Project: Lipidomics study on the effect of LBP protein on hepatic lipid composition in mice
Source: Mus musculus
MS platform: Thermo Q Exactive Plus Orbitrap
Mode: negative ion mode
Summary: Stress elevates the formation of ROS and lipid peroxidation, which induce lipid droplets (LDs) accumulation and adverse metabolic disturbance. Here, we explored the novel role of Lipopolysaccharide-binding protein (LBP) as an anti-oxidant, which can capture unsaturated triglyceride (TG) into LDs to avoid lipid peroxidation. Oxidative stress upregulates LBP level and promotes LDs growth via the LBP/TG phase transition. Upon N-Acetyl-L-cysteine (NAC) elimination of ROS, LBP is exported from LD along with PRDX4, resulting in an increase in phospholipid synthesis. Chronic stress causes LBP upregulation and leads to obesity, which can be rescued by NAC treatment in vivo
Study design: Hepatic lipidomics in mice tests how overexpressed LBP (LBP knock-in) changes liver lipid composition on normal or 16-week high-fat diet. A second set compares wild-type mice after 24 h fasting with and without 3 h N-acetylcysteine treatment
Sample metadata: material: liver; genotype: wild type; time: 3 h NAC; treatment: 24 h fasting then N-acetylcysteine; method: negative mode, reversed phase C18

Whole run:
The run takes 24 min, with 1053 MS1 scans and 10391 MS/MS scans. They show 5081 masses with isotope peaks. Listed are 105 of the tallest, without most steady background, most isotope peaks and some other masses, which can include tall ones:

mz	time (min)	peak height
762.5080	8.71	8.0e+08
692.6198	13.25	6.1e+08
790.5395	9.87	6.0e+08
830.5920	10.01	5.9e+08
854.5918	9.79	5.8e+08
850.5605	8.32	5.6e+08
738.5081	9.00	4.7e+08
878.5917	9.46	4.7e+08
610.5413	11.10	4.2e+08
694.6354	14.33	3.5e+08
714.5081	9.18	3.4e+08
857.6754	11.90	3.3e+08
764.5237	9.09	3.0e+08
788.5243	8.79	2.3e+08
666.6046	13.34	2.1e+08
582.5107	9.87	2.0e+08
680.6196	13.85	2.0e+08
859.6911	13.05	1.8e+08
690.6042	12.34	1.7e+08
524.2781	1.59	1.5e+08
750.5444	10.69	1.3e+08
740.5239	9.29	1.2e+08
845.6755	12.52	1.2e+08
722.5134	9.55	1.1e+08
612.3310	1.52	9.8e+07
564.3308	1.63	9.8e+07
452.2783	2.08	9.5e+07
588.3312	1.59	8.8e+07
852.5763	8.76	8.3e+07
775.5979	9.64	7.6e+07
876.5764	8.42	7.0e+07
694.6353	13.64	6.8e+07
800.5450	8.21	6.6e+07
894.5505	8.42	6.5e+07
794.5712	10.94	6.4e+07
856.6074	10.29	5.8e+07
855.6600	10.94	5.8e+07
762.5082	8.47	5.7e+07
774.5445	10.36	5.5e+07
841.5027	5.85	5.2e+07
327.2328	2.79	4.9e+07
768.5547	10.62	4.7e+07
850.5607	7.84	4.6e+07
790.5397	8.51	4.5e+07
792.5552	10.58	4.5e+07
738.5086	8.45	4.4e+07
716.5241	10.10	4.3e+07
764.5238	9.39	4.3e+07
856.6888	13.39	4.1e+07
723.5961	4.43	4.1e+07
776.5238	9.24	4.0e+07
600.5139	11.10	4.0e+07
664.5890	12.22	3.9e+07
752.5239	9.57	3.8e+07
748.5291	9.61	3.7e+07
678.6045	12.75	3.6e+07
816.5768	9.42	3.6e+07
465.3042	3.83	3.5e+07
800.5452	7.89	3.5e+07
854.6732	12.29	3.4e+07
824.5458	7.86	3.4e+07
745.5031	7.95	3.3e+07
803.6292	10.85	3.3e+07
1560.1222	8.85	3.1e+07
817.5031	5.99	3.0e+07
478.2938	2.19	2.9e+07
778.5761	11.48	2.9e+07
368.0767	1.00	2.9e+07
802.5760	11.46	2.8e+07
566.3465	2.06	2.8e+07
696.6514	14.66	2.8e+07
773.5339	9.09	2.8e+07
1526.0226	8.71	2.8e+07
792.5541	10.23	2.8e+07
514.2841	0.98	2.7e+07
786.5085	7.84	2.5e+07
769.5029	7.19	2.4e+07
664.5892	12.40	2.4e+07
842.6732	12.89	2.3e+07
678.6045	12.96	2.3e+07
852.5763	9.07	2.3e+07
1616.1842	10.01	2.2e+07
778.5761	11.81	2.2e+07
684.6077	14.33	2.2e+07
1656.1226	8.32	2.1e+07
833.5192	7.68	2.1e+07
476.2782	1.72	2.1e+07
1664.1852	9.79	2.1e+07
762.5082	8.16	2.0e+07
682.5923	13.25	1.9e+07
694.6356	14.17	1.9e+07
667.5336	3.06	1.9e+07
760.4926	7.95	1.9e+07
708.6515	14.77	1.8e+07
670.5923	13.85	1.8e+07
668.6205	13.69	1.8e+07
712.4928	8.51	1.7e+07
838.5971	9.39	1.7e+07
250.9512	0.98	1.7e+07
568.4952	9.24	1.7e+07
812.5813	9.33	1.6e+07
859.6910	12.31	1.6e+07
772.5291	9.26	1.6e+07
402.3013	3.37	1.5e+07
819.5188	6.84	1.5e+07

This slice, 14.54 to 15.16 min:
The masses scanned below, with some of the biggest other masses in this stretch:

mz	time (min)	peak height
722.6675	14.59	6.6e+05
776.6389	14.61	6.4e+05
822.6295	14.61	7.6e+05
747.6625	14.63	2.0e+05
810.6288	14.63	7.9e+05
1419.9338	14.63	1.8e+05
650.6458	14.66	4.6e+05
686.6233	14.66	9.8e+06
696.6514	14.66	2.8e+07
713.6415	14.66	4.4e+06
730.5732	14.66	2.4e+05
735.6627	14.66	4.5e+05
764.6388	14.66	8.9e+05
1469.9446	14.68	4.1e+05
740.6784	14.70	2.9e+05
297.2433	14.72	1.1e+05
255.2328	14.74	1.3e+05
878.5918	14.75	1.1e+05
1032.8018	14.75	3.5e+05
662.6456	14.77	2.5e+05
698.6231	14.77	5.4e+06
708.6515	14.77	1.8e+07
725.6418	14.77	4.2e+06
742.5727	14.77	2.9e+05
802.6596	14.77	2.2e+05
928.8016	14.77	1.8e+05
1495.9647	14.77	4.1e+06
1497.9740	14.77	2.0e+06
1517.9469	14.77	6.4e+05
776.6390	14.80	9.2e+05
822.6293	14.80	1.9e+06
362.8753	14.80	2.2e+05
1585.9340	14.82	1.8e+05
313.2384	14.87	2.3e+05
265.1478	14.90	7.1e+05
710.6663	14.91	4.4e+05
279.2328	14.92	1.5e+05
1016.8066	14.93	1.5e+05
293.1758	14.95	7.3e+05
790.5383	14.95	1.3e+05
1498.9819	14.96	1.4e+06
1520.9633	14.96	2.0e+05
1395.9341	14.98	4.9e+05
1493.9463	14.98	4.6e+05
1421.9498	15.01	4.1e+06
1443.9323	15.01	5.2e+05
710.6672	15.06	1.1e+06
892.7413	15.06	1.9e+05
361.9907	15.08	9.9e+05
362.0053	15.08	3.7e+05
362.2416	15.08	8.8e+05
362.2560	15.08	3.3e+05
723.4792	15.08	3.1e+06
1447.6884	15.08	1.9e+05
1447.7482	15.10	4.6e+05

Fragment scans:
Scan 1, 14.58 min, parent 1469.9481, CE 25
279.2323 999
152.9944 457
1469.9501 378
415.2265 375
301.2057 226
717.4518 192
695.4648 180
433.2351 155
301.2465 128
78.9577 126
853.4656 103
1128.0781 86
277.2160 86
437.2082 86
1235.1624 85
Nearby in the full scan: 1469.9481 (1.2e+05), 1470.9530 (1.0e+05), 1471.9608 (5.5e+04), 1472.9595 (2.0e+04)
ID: Best ion formula, uncertain: C83H139O17P2-. Class: Glycerophospholipids.
Peaks:
- 279.2323 = C18H31O2-
- 301.2057 = C13H35O3P2-
- 415.2265 = C28H31O3-
- 433.2351 = C21H38O7P-
- 1469.9501 = C83H139O17P2- (precursor)

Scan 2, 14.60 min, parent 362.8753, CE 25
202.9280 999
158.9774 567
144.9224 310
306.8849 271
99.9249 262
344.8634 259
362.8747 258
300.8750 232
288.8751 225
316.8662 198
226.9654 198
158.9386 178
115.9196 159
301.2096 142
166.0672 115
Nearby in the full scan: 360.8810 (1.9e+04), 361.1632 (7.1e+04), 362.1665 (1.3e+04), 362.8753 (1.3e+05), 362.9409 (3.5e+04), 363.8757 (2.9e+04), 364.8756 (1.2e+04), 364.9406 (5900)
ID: Reads as inorganic or metal-containing ion.

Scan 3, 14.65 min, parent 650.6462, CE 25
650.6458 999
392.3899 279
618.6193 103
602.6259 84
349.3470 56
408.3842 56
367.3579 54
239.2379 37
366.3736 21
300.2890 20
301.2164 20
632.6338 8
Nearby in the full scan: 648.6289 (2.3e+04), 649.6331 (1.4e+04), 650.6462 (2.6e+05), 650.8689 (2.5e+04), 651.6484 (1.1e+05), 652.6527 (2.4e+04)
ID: Tentatively the lipid Cer 42:0;O2 (C42H85NO3, [M-H]-).
Peaks:
- 239.2379 = C16H31O-
- 349.3470 = C24H45O-
- 366.3736 = C24H48NO-
- 367.3579 = C24H47O2-
- 392.3899 = C26H50NO-
- 408.3842 = C26H50NO2-
- 618.6193 = C41H80NO2-
- 650.6458 = C42H84NO3- (precursor)

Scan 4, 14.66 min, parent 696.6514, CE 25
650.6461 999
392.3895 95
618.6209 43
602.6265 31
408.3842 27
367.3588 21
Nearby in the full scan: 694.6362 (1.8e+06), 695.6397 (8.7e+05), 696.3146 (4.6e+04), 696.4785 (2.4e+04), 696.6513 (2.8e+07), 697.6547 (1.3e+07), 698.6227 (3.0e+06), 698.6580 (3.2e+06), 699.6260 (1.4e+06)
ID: Appears at about the same time as scan 3, and the two masses fit one molecule, C42H85NO3, as [M-H]- there and [M+HCOO]- here. C42H85NO3, [M+HCOO]-: Cer 42:0;O2 or an isomer (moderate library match). Only the total of carbons and double bonds is known.
Peaks:
- 367.3588 = C24H47O2-
- 392.3895 = C26H50NO-
- 408.3842 = C26H50NO2-
- 650.6461 = C42H84NO3-

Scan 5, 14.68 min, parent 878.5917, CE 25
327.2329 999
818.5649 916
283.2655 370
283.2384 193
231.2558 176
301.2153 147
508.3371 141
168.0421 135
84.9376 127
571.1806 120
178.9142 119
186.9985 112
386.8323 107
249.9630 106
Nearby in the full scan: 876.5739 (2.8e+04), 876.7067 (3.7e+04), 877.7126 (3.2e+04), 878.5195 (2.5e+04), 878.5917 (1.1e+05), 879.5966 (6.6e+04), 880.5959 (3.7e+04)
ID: Level 3: PC 18:0_22:6 | C48H84NO8P | [M+HCOO]-.
Peaks:
- 168.0421 = C4H11NO4P-
- 327.2329 = C22H31O2-

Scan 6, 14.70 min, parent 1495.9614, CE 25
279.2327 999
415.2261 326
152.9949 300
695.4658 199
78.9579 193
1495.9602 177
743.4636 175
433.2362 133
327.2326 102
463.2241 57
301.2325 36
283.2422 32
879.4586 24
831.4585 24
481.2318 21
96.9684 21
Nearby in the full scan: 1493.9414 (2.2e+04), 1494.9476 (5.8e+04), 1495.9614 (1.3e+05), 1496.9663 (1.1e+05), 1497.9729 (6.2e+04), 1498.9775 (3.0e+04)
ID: Best ion formula, uncertain: C85H141O17P2-. Class: Glycerophospholipids.
Peaks:
- 152.9949 = C3H6O5P-
- 279.2327 = C18H31O2-
- 327.2326 = C22H31O2-
- 415.2261 = C21H36O6P-
- 433.2362 = C21H38O7P-
- 463.2241 = C25H36O6P-
- 1495.9602 = C85H141O17P2- (precursor)

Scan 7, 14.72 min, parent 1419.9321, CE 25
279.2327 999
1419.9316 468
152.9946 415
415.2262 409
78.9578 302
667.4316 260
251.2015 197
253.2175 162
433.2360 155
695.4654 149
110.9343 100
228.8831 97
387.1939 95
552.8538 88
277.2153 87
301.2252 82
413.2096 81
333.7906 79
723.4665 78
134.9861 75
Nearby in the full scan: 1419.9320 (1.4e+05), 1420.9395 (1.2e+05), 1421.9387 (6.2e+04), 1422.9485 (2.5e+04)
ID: Likely the lipid CL 70:8 (C79H138O17P2, [M-H]-). A better scan would help confirm this.
Peaks:
- 134.9861 = C3H4O4P-
- 251.2015 = C16H27O2-
- 253.2175 = C16H29O2-
- 279.2327 = C18H31O2-
- 387.1939 = C19H32O6P-
- 413.2096 = C21H34O6P-
- 415.2262 = C21H36O6P-
- 433.2360 = C21H38O7P-
- 1419.9316 = C79H137O17P2- (precursor)

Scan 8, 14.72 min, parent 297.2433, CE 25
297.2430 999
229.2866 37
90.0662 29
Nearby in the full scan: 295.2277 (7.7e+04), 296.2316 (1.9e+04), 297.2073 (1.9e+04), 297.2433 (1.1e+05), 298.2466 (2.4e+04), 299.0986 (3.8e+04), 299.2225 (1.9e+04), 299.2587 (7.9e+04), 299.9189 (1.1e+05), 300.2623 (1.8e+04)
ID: Best ion formula, uncertain: C18H33O3-. A better scan would help confirm this.

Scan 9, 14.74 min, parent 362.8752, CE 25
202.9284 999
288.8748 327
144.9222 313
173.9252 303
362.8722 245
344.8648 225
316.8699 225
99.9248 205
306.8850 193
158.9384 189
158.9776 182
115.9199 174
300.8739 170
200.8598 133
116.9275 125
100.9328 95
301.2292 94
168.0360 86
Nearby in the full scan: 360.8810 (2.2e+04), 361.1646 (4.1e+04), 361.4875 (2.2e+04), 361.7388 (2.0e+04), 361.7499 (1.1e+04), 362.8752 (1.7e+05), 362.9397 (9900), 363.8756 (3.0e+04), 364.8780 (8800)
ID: Reads as inorganic or metal-containing ion.

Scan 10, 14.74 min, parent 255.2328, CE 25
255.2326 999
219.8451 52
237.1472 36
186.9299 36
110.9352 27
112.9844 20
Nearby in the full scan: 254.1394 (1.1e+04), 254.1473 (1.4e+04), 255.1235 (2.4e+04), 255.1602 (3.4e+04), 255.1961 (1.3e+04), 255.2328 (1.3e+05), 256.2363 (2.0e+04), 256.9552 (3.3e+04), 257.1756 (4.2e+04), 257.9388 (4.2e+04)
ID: Best ion formula, uncertain: C16H31O2-. Possibly formed in the source.

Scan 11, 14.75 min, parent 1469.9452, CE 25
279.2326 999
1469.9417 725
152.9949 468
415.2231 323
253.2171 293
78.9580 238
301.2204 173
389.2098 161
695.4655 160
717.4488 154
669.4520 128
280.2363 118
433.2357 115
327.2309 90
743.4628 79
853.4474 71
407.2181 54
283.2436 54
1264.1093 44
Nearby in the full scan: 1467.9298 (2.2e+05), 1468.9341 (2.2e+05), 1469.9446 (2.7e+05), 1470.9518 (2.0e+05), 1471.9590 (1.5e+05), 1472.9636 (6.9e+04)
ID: Tentatively the lipid CL 74:11 (C83H140O17P2, [M-H]-).
Peaks:
- 78.9580 = O3P-
- 152.9949 = C3H6O5P-
- 253.2171 = C16H29O2-
- 279.2326 = C18H31O2-
- 283.2436 = C21H31-
- 327.2309 = C15H36O5P-
- 389.2098 = C19H34O6P-
- 433.2357 = C21H38O7P-
- 1469.9417 = C83H139O17P2- (precursor)

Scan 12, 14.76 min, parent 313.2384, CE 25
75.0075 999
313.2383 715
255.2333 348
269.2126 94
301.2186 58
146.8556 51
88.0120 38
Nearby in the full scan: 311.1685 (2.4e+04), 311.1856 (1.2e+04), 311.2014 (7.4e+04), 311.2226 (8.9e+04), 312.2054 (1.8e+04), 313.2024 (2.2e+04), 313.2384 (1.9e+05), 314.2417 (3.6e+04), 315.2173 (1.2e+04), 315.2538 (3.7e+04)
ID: Ion C18H33O4-, likely [M-H]- of C18H34O4; structure open.

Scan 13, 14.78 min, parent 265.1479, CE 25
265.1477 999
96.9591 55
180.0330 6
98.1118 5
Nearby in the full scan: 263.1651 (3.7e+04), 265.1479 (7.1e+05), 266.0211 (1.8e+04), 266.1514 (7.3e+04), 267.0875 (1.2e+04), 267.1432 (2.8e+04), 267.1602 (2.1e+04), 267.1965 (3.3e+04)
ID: Best ion formula, uncertain: C12H25O4S-. Class: Organic sulfuric acids and derivatives.
Peaks:
- 96.9591 = HO4S-
- 265.1477 = C12H25O4S- (precursor)

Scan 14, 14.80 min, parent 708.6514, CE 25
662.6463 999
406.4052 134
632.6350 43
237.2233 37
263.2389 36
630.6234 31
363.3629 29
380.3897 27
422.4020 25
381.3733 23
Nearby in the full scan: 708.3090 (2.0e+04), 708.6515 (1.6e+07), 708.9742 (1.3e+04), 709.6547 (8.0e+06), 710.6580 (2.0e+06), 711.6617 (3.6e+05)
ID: The ion is C44H86NO5-. Class: Sphingolipids.
Peaks:
- 406.4052 = C27H52NO-
- 632.6350 = C42H82NO2-
- 662.6463 = C43H84NO3-

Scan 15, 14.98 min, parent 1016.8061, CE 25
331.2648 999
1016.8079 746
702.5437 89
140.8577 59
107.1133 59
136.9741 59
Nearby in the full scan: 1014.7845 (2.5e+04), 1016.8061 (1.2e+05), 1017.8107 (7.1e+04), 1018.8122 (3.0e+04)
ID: Ion C61H111NO8P-, likely [M-H]- of C61H112NO8P; structure open. Class: Glycerophospholipids.
Possible structures for C61H112NO8P [M-H]- (probability):
- CCCCCC=CCC=CCC=CCC=CCCCCCC(=O)OC(COC=CCCCCCCCCCCCCCC)COP(=O)(O)OCCNC(=O)CCCCCCCCCCCCCCCCC 0.22
- CCCCCC=CCC=CCC=CCC=CCCCCCC(=O)OC(COC=CCCCCCCCCCCCCCCCCCCCCCCCCCC)COP(=O)(O)OCCNC(=O)CCCCC 0.10
- CCCCCC=CCC=CCC=CCC=CCCCCCC(=O)OC(COC=CCCCCCCCCCCCCCCCC)COP(=O)(O)OCCNC(=O)CCCCCCCCCCCCCCC 0.10
- CCCCCC=CCC=CCC=CCC=CCCCCCC(=O)OC(COC=CCCCCCCCCCCCCCCCCCCCCCCCC)COP(=O)(O)OCCNC(=O)CCCCCCC 0.10
- CCCCCC=CCC=CCC=CCC=CCCCCCC(=O)OC(COC=CCCCCCCCCCCCCCCCCCCCCCC)COP(=O)(O)OCCNC(=O)CCCCCCCCC 0.10
- none of these 0.38
Peaks:
- 331.2648 = C22H35O2-
- 702.5437 = C39H77NO7P-
- 1016.8079 = C61H111NO8P- (precursor)

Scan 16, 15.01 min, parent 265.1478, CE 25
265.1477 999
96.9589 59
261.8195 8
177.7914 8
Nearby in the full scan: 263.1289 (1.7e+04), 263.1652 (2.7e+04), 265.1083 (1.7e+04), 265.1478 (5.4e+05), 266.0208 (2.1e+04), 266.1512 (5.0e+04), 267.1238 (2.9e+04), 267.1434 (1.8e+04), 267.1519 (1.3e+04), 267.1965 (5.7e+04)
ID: Best ion formula, uncertain: C12H25O4S-.

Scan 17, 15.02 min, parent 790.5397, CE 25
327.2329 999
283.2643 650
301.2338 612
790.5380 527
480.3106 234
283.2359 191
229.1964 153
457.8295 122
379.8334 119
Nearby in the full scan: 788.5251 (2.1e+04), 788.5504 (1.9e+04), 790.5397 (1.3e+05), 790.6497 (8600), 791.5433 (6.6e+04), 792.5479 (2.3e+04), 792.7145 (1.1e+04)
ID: Ion C45H77NO8P-, likely [M-H]- of C45H78NO8P; structure open. Class: Glycerophospholipids.
Peaks:
- 229.1964 = C17H25-
- 283.2643 = C18H35O2-
- 327.2329 = C22H31O2-
- 480.3106 = C30H42NO4-
- 790.5380 = C45H77NO8P- (precursor)

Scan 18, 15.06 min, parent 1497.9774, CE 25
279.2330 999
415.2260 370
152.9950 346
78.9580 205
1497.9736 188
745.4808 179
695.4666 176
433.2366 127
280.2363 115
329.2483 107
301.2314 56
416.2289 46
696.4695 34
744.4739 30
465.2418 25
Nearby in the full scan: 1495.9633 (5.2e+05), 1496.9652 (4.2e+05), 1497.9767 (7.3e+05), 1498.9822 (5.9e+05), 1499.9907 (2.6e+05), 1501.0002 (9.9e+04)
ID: Best ion formula, uncertain: C85H141O17P2-. The selected precursor is its M+2 isotope peak.

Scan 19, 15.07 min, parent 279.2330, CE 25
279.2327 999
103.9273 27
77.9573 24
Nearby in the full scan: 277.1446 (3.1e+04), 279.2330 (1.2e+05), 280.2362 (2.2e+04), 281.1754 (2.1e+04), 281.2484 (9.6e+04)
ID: The ion is C18H31O2-. Possibly formed in the source.

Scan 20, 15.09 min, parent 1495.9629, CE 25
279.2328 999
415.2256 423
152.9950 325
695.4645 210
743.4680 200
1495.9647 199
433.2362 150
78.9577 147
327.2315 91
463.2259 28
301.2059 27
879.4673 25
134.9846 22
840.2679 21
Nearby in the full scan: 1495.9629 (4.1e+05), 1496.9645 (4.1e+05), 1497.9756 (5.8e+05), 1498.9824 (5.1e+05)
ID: Best ion formula, uncertain: C85H141O17P2-.
Peaks:
- 152.9950 = C3H6O5P-
- 279.2328 = C18H31O2-
- 415.2256 = C21H36O6P-
- 433.2362 = C21H38O7P-
- 1495.9647 = C85H141O17P2- (precursor)

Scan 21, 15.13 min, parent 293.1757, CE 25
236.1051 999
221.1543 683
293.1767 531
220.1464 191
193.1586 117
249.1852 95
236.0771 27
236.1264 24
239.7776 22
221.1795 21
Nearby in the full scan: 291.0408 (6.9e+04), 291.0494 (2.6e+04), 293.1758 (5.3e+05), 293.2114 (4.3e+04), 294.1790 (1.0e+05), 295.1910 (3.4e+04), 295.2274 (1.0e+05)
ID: The ion is C17H25O4-.
Peaks:
- 220.1464 = C14H20O2-•
- 221.1543 = C14H21O2-
- 236.1051 = C13H16O4-•
- 249.1852 = C16H25O2-
- 293.1767 = C17H25O4- (precursor)

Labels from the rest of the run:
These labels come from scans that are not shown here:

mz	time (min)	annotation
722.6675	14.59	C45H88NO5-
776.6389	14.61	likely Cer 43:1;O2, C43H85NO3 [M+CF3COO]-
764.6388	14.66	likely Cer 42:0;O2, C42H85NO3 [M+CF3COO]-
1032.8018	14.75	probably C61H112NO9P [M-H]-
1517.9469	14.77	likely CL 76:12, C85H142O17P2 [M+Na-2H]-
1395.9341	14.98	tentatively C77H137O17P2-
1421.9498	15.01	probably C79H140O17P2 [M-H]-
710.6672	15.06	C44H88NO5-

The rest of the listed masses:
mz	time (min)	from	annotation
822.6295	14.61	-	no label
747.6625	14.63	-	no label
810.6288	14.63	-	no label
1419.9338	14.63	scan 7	likely CL 70:8, C79H138O17P2 [M-H]-
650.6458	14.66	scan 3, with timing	probably [M-H]- of the molecule that gives 764.6388 (likely Cer 42:0;O2)
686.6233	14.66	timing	probably [M+Cl]- of the molecule that gives 764.6388 (likely Cer 42:0;O2)
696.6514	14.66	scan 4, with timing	probably [M+HCOO]- of the molecule that gives 764.6388 (likely Cer 42:0;O2)
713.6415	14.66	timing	probably [M+NO3]- of the molecule that gives 764.6388 (likely Cer 42:0;O2)
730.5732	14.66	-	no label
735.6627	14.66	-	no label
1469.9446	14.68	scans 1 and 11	tentatively CL 74:11, C83H140O17P2 [M-H]-
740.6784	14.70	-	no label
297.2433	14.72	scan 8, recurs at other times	tentatively C18H33O3- (perhaps background, or a peak's tail)
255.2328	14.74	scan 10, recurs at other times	tentatively C16H31O2- (perhaps background, or a peak's tail)
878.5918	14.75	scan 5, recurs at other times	PC 18:0_22:6, C48H84NO8P [M+HCOO]- (perhaps background, or a peak's tail)
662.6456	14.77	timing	probably [M-H]- of the molecule that gives 708.6515 (C43H85NO3)
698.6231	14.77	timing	probably [M+Cl]- of the molecule that gives 708.6515 (C43H85NO3)
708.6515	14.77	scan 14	C44H86NO5-, which with 662.6456, 698.6231, 725.6418 and 776.6390 fits [M+HCOO]- of C43H85NO3
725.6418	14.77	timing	probably [M+NO3]- of the molecule that gives 708.6515 (C43H85NO3)
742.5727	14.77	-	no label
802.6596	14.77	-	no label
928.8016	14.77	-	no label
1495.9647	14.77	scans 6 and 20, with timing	probably [M-H]- of the molecule that gives 1517.9469 (likely CL 76:12)
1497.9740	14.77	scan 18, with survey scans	probably an isotope peak of 1495.9647
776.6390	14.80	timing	probably [M+HCOO+HCOONa]- of the molecule that gives 708.6515 (C43H85NO3)
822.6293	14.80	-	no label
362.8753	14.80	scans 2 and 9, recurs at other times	probably an inorganic or metal-containing ion (perhaps background, or a peak's tail)
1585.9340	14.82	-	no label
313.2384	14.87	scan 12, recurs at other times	probably C18H34O4 [M-H]- (perhaps background, or a peak's tail)
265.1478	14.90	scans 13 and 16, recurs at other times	tentatively C12H25O4S- (perhaps background, or a peak's tail)
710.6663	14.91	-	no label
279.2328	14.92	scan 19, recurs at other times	probably C18H31O2- (perhaps background, or a peak's tail)
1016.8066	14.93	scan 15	probably C61H112NO8P [M-H]-
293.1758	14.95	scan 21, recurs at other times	C17H25O4- (perhaps background, or a peak's tail)
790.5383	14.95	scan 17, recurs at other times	probably C45H78NO8P [M-H]- (perhaps background, or a peak's tail)
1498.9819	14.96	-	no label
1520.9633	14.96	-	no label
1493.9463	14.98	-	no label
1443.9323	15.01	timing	probably [M+Na-2H]- of the molecule that gives 1421.9498 (C79H140O17P2)
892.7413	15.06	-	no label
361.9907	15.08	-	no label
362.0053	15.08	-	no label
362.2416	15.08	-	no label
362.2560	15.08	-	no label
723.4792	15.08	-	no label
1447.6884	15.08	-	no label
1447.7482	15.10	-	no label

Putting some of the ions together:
- At 14.66 min, 5 masses probably come from one molecule, likely Cer 42:0;O2 (C42H85NO3): 764.6388 [M+CF3COO]-, 650.6458 [M-H]-, 696.6514 [M+HCOO]-, 686.6233 [M+Cl]- and 713.6415 [M+NO3]-.
- At 14.77 min, 2 masses probably come from one molecule, likely CL 76:12 (C85H142O17P2): 1517.9469 [M+Na-2H]- and 1495.9647 [M-H]-.
- At 14.77 min, 5 masses probably come from one molecule, C43H85NO3: 708.6515 [M+HCOO]-, 662.6456 [M-H]-, 698.6231 [M+Cl]-, 725.6418 [M+NO3]- and 776.6390 [M+HCOO+HCOONa]-.
- At 15.01 min, 2 masses probably come from one molecule, C79H140O17P2: 1421.9498 [M-H]- and 1443.9323 [M+Na-2H]-.